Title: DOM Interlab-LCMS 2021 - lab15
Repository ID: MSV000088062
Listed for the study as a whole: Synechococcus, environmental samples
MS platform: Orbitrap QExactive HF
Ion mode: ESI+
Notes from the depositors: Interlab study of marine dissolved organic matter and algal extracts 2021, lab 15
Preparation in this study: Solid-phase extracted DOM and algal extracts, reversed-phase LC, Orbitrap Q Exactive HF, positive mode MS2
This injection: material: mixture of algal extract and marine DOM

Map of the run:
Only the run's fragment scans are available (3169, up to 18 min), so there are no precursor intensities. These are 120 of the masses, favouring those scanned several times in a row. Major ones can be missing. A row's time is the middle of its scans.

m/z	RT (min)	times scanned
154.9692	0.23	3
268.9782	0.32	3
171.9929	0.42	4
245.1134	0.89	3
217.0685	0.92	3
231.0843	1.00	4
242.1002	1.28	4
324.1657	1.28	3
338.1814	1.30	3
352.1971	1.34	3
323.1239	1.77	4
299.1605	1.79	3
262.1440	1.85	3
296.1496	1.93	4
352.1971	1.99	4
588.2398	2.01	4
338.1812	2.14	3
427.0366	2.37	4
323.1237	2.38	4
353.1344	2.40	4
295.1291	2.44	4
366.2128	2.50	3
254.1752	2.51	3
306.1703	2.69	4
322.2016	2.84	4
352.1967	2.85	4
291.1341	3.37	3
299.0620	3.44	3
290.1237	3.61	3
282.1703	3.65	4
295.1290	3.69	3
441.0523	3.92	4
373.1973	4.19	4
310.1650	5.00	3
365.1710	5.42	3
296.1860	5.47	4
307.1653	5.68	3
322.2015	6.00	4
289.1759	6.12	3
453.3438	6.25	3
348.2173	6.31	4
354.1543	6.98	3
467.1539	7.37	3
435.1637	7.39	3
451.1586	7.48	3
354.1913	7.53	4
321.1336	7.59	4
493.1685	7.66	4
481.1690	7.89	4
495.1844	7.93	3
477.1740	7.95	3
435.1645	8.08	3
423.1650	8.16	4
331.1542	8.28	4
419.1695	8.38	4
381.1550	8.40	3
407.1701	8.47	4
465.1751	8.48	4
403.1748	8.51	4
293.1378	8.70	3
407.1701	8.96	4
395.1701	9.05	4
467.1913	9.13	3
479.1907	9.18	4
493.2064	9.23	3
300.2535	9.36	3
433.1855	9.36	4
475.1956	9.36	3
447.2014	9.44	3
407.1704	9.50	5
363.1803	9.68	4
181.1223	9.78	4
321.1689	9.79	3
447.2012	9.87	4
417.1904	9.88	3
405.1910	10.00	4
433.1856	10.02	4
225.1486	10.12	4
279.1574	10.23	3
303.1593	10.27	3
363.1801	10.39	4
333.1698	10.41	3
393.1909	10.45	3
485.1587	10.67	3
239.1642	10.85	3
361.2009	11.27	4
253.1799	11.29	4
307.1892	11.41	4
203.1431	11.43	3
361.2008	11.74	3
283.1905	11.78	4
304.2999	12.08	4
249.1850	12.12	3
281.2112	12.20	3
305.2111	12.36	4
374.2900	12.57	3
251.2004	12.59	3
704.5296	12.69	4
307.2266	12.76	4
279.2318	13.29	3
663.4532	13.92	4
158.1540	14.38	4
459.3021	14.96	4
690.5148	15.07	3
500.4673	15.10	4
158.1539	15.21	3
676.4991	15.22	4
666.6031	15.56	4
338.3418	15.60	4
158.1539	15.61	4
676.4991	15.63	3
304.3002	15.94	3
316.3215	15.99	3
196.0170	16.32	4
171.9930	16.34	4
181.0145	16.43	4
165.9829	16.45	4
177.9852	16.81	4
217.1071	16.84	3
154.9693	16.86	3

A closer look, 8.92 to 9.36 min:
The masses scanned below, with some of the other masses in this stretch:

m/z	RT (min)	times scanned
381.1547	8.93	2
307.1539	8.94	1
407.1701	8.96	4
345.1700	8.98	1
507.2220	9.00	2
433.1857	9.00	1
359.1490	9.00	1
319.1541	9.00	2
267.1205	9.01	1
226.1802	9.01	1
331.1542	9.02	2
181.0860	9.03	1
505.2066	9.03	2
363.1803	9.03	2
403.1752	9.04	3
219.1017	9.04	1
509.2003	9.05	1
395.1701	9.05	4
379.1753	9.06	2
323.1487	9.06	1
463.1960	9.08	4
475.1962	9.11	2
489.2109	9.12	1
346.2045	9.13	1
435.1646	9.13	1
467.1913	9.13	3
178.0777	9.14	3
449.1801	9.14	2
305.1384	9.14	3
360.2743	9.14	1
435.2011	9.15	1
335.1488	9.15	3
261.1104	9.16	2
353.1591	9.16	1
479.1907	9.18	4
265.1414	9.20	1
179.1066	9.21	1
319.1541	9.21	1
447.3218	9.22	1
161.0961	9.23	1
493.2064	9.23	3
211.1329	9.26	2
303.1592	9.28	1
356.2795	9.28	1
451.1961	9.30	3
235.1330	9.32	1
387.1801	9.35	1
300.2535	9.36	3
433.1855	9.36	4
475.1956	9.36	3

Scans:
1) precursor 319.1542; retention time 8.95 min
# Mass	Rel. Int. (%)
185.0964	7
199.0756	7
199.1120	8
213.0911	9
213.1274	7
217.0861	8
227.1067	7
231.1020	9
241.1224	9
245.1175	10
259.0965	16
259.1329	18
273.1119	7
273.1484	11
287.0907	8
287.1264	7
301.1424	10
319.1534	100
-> Ion formula C18H23O5+; adduct and structure open.
Peak assignments:
185.0964: C13H13O+
199.0756: C13H11O2+
199.1120: C14H15O+
213.0911: C14H13O2+
213.1274: C15H17O+
217.0861: C13H13O3+
227.1067: C15H15O2+ (loss of C3H8O3)
231.1020: C14H15O3+ (loss of C4H8O2)
241.1224: C16H17O2+ (loss of C2H6O3)
245.1175: C15H17O3+ (loss of C3H6O2)
259.0965: C15H15O4+ (loss of C3H8O)
259.1329: C16H19O3+ (loss of C2H4O2)
273.1119: C16H17O4+ (loss of C2H6O)
273.1484: C17H21O3+ (loss of CH2O2)
319.1534: precursor

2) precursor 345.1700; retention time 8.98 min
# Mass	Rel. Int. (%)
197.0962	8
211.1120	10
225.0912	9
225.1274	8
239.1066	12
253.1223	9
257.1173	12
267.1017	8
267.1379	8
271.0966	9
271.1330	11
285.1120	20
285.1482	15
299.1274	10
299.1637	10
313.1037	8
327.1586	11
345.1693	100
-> Ion formula C20H25O5+; adduct and structure open.
Peak assignments:
197.0962: C14H13O+
211.1120: C15H15O+
225.0912: C15H13O2+
225.1274: C16H17O+
239.1066: C16H15O2+
253.1223: C17H17O2+ (loss of C3H8O3)
257.1173: C16H17O3+ (loss of C4H8O2)
267.1017: C17H15O3+
267.1379: C18H19O2+ (loss of C2H6O3)
271.0966: C16H15O4+ (loss of C4H10O)
271.1330: C17H19O3+ (loss of C3H6O2)
285.1120: C17H17O4+ (loss of C3H8O)
345.1693: precursor

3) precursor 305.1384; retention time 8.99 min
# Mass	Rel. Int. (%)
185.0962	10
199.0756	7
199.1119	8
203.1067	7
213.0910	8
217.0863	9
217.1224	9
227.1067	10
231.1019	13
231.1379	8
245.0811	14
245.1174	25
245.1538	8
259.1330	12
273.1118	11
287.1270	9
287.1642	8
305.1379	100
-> Ion formula C17H21O5+; adduct and structure open.
Peak assignments:
185.0962: C13H13O+
199.0756: C13H11O2+
199.1119: C14H15O+
203.1067: C13H15O2+
213.0910: C14H13O2+ (loss of C3H8O3)
217.0863: C13H13O3+ (loss of C4H8O2)
217.1224: C14H17O2+ (loss of C3H4O3)
227.1067: C15H15O2+ (loss of C2H6O3)
231.1019: C14H15O3+ (loss of C3H6O2)
231.1379: C15H19O2+ (loss of C2H2O3)
245.0811: C14H13O4+ (loss of C3H8O)
245.1174: C15H17O3+ (loss of C2H4O2)
259.1330: C16H19O3+ (loss of CH2O2)
305.1379: precursor

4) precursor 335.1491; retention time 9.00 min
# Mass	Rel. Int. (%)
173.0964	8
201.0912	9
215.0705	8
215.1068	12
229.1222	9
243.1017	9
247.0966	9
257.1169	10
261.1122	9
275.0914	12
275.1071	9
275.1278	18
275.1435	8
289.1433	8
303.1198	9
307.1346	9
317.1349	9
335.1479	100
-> Ion formula C18H23O6+; adduct and structure open.
Peak assignments:
173.0964: C12H13O+
201.0912: C13H13O2+
215.0705: C13H11O3+
215.1068: C14H15O2+
229.1222: C15H17O2+
243.1017: C15H15O3+ (loss of C3H8O3)
247.0966: C14H15O4+ (loss of C4H8O2)
257.1169: C16H17O3+ (loss of C2H6O3)
261.1122: C15H17O4+ (loss of C3H6O2)
275.0914: C15H15O5+ (loss of C3H8O)
275.1278: C16H19O4+ (loss of C2H4O2)
289.1433: C17H21O4+ (loss of CH2O2)
335.1479: precursor

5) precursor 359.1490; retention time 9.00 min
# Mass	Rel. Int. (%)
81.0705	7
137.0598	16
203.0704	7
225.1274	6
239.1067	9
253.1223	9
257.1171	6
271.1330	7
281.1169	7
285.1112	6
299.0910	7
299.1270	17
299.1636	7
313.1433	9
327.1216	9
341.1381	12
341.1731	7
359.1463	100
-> Mass differences fit CH2O2 to 313.1433. Small ions: 81.0705 C6H9+.

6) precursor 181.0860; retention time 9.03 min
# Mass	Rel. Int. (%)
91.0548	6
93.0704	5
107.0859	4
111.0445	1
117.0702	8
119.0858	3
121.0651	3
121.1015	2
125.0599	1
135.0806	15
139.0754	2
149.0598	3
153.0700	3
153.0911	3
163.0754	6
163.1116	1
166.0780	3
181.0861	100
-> Ion formula C10H13O3+; adduct and structure open.
Peak assignments:
91.0548: C7H7+ (loss of C3H6O3)
93.0704: C7H9+ (loss of C3H4O3)
107.0859: C8H11+ (loss of C2H2O3)
111.0445: C6H7O2+ (loss of C4H6O)
117.0702: C9H9+ (loss of CH2O2 + H2O)
119.0858: C9H11+ (loss of CH2O3)
121.0651: C8H9O+ (loss of C2H4O2)
125.0599: C7H9O2+ (loss of C3H4O)
135.0806: C9H11O+ (loss of CH2O2)
139.0754: C8H11O2+ (loss of C2H2O)
149.0598: C9H9O2+ (loss of CH4O)
153.0911: C9H13O2+ (loss of CO)
163.0754: C10H11O2+ (loss of H2O)
181.0861: precursor

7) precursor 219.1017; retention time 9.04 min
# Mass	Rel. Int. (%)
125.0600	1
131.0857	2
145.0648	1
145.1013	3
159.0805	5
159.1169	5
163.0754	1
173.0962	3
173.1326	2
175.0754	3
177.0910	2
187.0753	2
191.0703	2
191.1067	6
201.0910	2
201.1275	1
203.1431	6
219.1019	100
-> Ion formula C13H15O3+; adduct and structure open.
Peak assignments:
125.0600: C7H9O2+ (loss of C6H6O)
131.0857: C10H11+ (loss of C3H4O3)
145.0648: C10H9O+ (loss of C3H6O2)
145.1013: C11H13+ (loss of C2H2O3)
159.0805: C11H11O+ (loss of C2H4O2)
163.0754: C10H11O2+ (loss of C3H4O)
173.0962: C12H13O+ (loss of CH2O2)
175.0754: C11H11O2+ (loss of C2H4O)
177.0910: C11H13O2+ (loss of C2H2O)
187.0753: C12H11O2+ (loss of CH4O)
191.0703: C11H11O3+ (loss of C2H4)
191.1067: C12H15O2+ (loss of CO)
201.0910: C13H13O2+ (loss of H2O)
219.1019: precursor

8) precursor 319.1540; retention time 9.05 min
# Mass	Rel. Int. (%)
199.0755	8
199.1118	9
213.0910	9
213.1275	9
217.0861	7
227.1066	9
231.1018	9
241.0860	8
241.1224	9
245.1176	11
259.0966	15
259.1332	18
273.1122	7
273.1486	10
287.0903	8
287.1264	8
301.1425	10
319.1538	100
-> Ion formula C18H23O5+; adduct and structure open.
Peak assignments:
199.0755: C13H11O2+
199.1118: C14H15O+
213.0910: C14H13O2+
213.1275: C15H17O+
217.0861: C13H13O3+
227.1066: C15H15O2+ (loss of C3H8O3)
231.1018: C14H15O3+ (loss of C4H8O2)
241.0860: C15H13O3+
241.1224: C16H17O2+ (loss of C2H6O3)
245.1176: C15H17O3+ (loss of C3H6O2)
259.0966: C15H15O4+ (loss of C3H8O)
259.1332: C16H19O3+ (loss of C2H4O2)
273.1122: C16H17O4+ (loss of C2H6O)
273.1486: C17H21O3+ (loss of CH2O2)
319.1538: precursor

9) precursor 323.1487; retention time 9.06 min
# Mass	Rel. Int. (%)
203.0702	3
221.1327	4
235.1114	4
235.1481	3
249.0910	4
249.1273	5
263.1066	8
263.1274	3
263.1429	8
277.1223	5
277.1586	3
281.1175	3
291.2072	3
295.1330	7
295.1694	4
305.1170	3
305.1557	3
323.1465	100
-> Mass differences fit C2H4O2 to 263.1274.

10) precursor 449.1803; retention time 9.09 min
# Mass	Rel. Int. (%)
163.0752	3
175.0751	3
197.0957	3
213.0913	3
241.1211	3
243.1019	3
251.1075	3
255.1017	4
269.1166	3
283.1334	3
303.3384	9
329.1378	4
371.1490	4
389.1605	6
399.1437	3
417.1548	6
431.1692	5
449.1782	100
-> Mass differences fit CH4O to 417.1548, C2H4O2 to 389.1605, C6H12O6 to 269.1166.

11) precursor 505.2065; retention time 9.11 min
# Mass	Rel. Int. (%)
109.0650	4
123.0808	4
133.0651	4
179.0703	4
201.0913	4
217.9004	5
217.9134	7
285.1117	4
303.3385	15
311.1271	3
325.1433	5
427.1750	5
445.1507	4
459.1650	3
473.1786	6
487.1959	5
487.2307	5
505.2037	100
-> Mass differences fit C2H6O to 459.1650, C6H12O6 to 325.1433. Small ions: 123.0808 C8H11O+, 109.0650 C7H9O+.

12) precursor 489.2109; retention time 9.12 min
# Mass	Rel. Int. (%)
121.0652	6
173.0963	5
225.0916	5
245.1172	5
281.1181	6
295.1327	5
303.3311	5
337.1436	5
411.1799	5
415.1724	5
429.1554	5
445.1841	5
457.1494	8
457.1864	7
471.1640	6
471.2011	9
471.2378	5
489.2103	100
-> Likely formula C26H32O9 ([M+H]+, ion C26H33O9+). A better scan would help confirm this.
Peak assignments:
121.0652: C8H9O+
173.0963: C12H13O+
225.0916: C15H13O2+
245.1172: C15H17O3+
281.1181: C18H17O3+
295.1327: C19H19O3+
337.1436: C21H21O4+
429.1554: C23H25O8+ (loss of C3H8O)
457.1864: C25H29O8+ (loss of CH4O)
489.2103: precursor
Candidates for C26H32O9 [M+H]+, with the chance of each:
Terretonin, C=C1CC2(O)C3(C)CCC(=O)C(C)(C)C3=C(O)C(=O)C2(C)C2C(=O)OC(C)(C(=O)OC)C(=O)C12C 40%
C=C1CC2C3(C)C(=C(O)C(=O)C2(C)C2(C(=O)OC)C(=O)C(C)OC(=O)C12C)C(C)(C)C(=O)CC3O 5%
22-deoxy-10-oxominiolutelide B, COC(=O)C12C(=O)C(C)OC3OC(=O)C(C)(CC4C(C)C5=CC(=O)OC(C)(C)C5=CC(O)C41C)C32 5%
Terretonin E, C=C1CC2C3(C)C(=C(O)C(=O)C2(C)C2(C(=O)OC)C(=O)OC(C)C(=O)C12C)C(C)(C)C(=O)CC3O 3%
other 47%

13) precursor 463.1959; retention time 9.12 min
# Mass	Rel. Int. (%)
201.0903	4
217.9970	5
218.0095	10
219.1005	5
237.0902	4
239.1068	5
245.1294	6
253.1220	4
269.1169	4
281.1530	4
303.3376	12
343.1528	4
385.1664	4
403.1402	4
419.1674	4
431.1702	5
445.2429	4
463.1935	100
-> Mass differences fit CH4O to 431.1702.

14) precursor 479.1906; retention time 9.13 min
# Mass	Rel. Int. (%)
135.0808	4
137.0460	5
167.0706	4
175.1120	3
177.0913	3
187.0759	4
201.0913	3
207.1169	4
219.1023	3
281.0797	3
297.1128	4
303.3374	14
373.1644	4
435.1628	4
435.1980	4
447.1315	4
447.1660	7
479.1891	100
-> Mass differences fit CH4O to 447.1660. Small ions: 137.0460 C5H5N4O+, 135.0808 C9H11O+.

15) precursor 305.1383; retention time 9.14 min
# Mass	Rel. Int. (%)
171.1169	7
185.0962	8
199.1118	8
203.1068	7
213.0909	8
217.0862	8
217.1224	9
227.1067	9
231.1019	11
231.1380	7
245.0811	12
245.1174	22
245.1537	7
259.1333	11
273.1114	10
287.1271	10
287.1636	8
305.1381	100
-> Ion formula C17H21O5+; adduct and structure open.
Peak assignments:
171.1169: C13H15+
185.0962: C13H13O+
199.1118: C14H15O+
203.1068: C13H15O2+
213.0909: C14H13O2+ (loss of C3H8O3)
217.0862: C13H13O3+ (loss of C4H8O2)
217.1224: C14H17O2+ (loss of C3H4O3)
227.1067: C15H15O2+ (loss of C2H6O3)
231.1019: C14H15O3+ (loss of C3H6O2)
231.1380: C15H19O2+ (loss of C2H2O3)
245.0811: C14H13O4+ (loss of C3H8O)
245.1174: C15H17O3+ (loss of C2H4O2)
259.1333: C16H19O3+ (loss of CH2O2)
305.1381: precursor

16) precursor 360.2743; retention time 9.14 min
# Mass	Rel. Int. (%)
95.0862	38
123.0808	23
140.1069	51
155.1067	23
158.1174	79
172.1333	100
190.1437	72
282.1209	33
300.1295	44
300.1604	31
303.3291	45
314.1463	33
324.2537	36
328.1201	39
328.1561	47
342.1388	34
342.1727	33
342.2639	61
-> Likely formula C19H37NO5 ([M+H]+, ion C19H38NO5+).
Peak assignments:
95.0862: C7H11+
123.0808: C8H11O+
140.1069: C8H14NO+
155.1067: C9H15O2+
158.1174: C8H16NO2+
172.1333: C9H18NO2+
190.1437: C9H20NO3+
324.2537: C19H34NO3+ (loss of 2 H2O)
342.2639: C19H36NO4+ (loss of H2O)

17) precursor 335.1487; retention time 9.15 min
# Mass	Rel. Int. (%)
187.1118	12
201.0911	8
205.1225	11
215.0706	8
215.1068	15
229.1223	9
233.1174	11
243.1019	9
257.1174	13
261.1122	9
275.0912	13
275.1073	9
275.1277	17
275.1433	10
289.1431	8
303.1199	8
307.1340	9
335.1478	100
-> Ion formula C18H23O6+; adduct and structure open.
Peak assignments:
187.1118: C13H15O+
201.0911: C13H13O2+
205.1225: C13H17O2+
215.0706: C13H11O3+
215.1068: C14H15O2+
229.1223: C15H17O2+
233.1174: C14H17O3+
243.1019: C15H15O3+ (loss of C3H8O3)
257.1174: C16H17O3+ (loss of C2H6O3)
261.1122: C15H17O4+ (loss of C3H6O2)
275.0912: C15H15O5+ (loss of C3H8O)
275.1277: C16H19O4+ (loss of C2H4O2)
335.1478: precursor

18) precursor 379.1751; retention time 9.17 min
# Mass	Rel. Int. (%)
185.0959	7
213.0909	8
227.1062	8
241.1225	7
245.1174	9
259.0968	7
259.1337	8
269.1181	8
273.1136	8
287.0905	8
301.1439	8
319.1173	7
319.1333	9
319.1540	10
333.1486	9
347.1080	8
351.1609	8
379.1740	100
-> Likely formula C20H26O7 ([M+H]+, ion C20H27O7+).
Peak assignments:
185.0959: C13H13O+
213.0909: C14H13O2+
241.1225: C16H17O2+
245.1174: C15H17O3+
259.0968: C15H15O4+
259.1337: C16H19O3+
269.1181: C17H17O3+
273.1136: C16H17O4+
301.1439: C18H21O4+ (loss of C2H6O3)
319.1540: C18H23O5+ (loss of C2H4O2)
379.1740: precursor

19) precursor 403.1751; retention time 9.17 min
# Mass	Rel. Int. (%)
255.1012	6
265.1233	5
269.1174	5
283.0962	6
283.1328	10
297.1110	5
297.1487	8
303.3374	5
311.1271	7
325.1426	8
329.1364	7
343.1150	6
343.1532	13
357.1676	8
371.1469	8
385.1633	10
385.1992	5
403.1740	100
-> Likely formula C22H26O7 ([M+H]+, ion C22H27O7+). A better scan would help confirm this.
Peak assignments:
265.1233: C18H17O2+
269.1174: C17H17O3+
283.0962: C17H15O4+
283.1328: C18H19O3+
297.1487: C19H21O3+
403.1740: precursor

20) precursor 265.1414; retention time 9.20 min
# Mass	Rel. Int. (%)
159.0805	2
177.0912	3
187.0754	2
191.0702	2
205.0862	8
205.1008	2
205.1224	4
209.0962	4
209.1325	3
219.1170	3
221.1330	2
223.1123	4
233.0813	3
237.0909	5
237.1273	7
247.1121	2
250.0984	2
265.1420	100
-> Unassigned.

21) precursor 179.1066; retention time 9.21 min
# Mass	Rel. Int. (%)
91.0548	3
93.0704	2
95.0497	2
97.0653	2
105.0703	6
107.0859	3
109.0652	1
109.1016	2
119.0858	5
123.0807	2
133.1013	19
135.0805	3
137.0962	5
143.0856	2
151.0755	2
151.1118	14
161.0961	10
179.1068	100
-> Ion formula C11H15O2+; adduct and structure open.
Peak assignments:
91.0548: C7H7+ (loss of C4H8O2)
93.0704: C7H9+ (loss of C4H6O2)
95.0497: C6H7O+ (loss of C5H8O)
97.0653: C6H9O+ (loss of C5H6O)
105.0703: C8H9+ (loss of C3H6O2)
107.0859: C8H11+ (loss of C3H4O2)
109.0652: C7H9O+ (loss of C4H6O)
109.1016: C8H13+ (loss of C3H2O2)
119.0858: C9H11+ (loss of C2H4O2)
123.0807: C8H11O+ (loss of C3H4O)
133.1013: C10H13+ (loss of CH2O2)
135.0805: C9H11O+ (loss of C2H4O)
137.0962: C9H13O+ (loss of C2H2O)
143.0856: C11H11+ (loss of 2 H2O)
151.0755: C9H11O2+ (loss of C2H4)
151.1118: C10H15O+ (loss of CO)
161.0961: C11H13O+ (loss of H2O)
179.1068: precursor

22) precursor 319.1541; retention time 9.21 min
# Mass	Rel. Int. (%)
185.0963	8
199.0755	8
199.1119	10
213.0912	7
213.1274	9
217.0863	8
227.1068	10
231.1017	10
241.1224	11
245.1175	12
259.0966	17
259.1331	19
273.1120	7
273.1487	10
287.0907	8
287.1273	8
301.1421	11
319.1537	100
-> Ion formula C18H23O5+; adduct and structure open.
Peak assignments:
185.0963: C13H13O+
199.0755: C13H11O2+
199.1119: C14H15O+
213.0912: C14H13O2+
213.1274: C15H17O+
217.0863: C13H13O3+
227.1068: C15H15O2+ (loss of C3H8O3)
231.1017: C14H15O3+ (loss of C4H8O2)
241.1224: C16H17O2+ (loss of C2H6O3)
245.1175: C15H17O3+ (loss of C3H6O2)
259.0966: C15H15O4+ (loss of C3H8O)
259.1331: C16H19O3+ (loss of C2H4O2)
273.1120: C16H17O4+ (loss of C2H6O)
273.1487: C17H21O3+ (loss of CH2O2)
319.1537: precursor

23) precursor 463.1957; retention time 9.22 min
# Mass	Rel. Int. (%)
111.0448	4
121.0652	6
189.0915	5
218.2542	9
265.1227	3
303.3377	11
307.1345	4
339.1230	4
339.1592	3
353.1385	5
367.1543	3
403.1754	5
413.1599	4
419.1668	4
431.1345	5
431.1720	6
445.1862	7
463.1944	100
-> Mass differences fit H2O to 445.1862, C2H4O2 to 403.1754. Small ions: 121.0652 C8H9O+, 111.0448 C6H7O2+.

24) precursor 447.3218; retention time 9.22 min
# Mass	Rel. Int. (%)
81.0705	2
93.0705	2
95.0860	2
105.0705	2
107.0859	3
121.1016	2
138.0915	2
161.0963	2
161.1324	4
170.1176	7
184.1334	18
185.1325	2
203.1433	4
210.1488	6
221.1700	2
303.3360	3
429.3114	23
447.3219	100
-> Ion formula C26H43N2O4+; adduct and structure open.
Peak assignments:
81.0705: C6H9+
93.0705: C7H9+
95.0860: C7H11+
105.0705: C8H9+
107.0859: C8H11+
121.1016: C9H13+
138.0915: C8H12NO+
161.0963: C11H13O+
161.1324: C12H17+
170.1176: C9H16NO2+
184.1334: C10H18NO2+
185.1325: C14H17+
203.1433: C14H19O+
210.1488: C12H20NO2+
429.3114: C26H41N2O3+ (loss of H2O)
447.3219: precursor

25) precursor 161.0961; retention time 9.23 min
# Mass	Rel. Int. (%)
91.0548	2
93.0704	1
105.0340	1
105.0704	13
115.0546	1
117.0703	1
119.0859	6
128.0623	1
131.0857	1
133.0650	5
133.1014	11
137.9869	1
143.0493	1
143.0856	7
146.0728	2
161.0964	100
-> Ion formula C11H13O+; adduct and structure open.
Peak assignments:
91.0548: C7H7+ (loss of C4H6O)
93.0704: C7H9+ (loss of C4H4O)
105.0340: C7H5O+ (loss of C4H8)
105.0704: C8H9+ (loss of C3H4O)
115.0546: C9H7+ (loss of C2H6O)
117.0703: C9H9+ (loss of C2H4O)
119.0859: C9H11+ (loss of C2H2O)
131.0857: C10H11+ (loss of CH2O)
133.0650: C9H9O+ (loss of C2H4)
133.1014: C10H13+ (loss of CO)
143.0856: C11H11+ (loss of H2O)
146.0728: C10H10O+•
161.0964: precursor

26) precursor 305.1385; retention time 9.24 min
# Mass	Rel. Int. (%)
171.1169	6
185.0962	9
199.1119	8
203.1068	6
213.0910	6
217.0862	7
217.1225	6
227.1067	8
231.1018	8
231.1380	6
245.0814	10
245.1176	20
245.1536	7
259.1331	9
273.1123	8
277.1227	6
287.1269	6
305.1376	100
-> Ion formula C17H21O5+; adduct and structure open.
Peak assignments:
171.1169: C13H15+
185.0962: C13H13O+
199.1119: C14H15O+
203.1068: C13H15O2+
213.0910: C14H13O2+ (loss of C3H8O3)
217.0862: C13H13O3+ (loss of C4H8O2)
217.1225: C14H17O2+ (loss of C3H4O3)
227.1067: C15H15O2+ (loss of C2H6O3)
231.1018: C14H15O3+ (loss of C3H6O2)
231.1380: C15H19O2+ (loss of C2H2O3)
245.0814: C14H13O4+ (loss of C3H8O)
245.1176: C15H17O3+ (loss of C2H4O2)
259.1331: C16H19O3+ (loss of CH2O2)
273.1123: C16H17O4+ (loss of CH4O)
305.1376: precursor

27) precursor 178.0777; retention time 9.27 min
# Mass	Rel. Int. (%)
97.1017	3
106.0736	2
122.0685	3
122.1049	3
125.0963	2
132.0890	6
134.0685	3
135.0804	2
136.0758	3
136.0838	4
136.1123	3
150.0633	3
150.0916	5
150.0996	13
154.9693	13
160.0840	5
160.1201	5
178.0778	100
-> Unassigned.

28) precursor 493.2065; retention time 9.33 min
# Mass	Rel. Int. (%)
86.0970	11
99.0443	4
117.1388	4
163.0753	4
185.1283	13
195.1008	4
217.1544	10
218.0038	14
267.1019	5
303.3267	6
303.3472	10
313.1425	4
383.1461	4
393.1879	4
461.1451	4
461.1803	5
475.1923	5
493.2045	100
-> Small ions: 117.1388 C6H17N2+, 99.0443 C5H7O2+, 86.0970 C5H12N+. Possible markers: 86.0970 (leucine or isoleucine immonium).

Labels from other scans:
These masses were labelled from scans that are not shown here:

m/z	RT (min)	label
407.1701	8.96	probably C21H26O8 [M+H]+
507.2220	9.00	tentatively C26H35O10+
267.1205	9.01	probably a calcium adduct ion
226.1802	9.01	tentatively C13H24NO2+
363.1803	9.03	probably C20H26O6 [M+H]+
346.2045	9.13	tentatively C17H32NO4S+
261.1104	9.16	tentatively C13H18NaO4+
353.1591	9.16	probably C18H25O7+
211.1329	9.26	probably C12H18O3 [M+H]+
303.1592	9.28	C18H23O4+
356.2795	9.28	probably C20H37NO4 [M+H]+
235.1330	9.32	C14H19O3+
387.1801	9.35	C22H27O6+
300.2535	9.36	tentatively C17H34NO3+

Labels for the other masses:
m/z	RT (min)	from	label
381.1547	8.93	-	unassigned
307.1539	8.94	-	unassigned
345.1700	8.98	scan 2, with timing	probably [M+H-H2O]+ of the molecule that gives 363.1803 (C20H26O6)
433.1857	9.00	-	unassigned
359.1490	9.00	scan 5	unassigned
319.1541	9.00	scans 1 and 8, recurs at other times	C18H23O5+ (perhaps background, or a peak's tail)
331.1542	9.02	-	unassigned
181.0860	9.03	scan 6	C10H13O3+
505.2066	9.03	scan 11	unassigned
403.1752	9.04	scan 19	probably C22H26O7 [M+H]+
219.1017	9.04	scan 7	C13H15O3+
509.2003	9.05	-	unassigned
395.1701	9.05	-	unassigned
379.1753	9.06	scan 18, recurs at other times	probably C20H26O7 [M+H]+ (perhaps background, or a peak's tail)
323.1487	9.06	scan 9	unassigned
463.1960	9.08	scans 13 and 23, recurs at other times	unassigned (perhaps background, or a peak's tail)
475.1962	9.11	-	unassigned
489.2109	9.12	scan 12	probably C26H32O9 [M+H]+
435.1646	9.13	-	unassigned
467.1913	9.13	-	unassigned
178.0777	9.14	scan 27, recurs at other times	unassigned (perhaps background, or a peak's tail)
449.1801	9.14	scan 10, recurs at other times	unassigned (perhaps background, or a peak's tail)
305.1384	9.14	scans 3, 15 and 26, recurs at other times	C17H21O5+ (perhaps background, or a peak's tail)
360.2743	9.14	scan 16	probably C19H37NO5 [M+H]+
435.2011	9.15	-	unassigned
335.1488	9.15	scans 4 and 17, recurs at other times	C18H23O6+ (perhaps background, or a peak's tail)
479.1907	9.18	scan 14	unassigned
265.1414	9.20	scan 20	unassigned
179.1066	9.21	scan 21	C11H15O2+
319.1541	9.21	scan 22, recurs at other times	C18H23O5+ (perhaps background, or a peak's tail)
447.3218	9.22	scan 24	C26H43N2O4+
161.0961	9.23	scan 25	C11H13O+
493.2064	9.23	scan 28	unassigned
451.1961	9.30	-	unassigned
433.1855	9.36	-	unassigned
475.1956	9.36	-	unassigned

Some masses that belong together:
- At 9.03 min, 2 masses probably come from one molecule, C20H26O6: 363.1803 [M+H]+ and 345.1700 [M+H-H2O]+.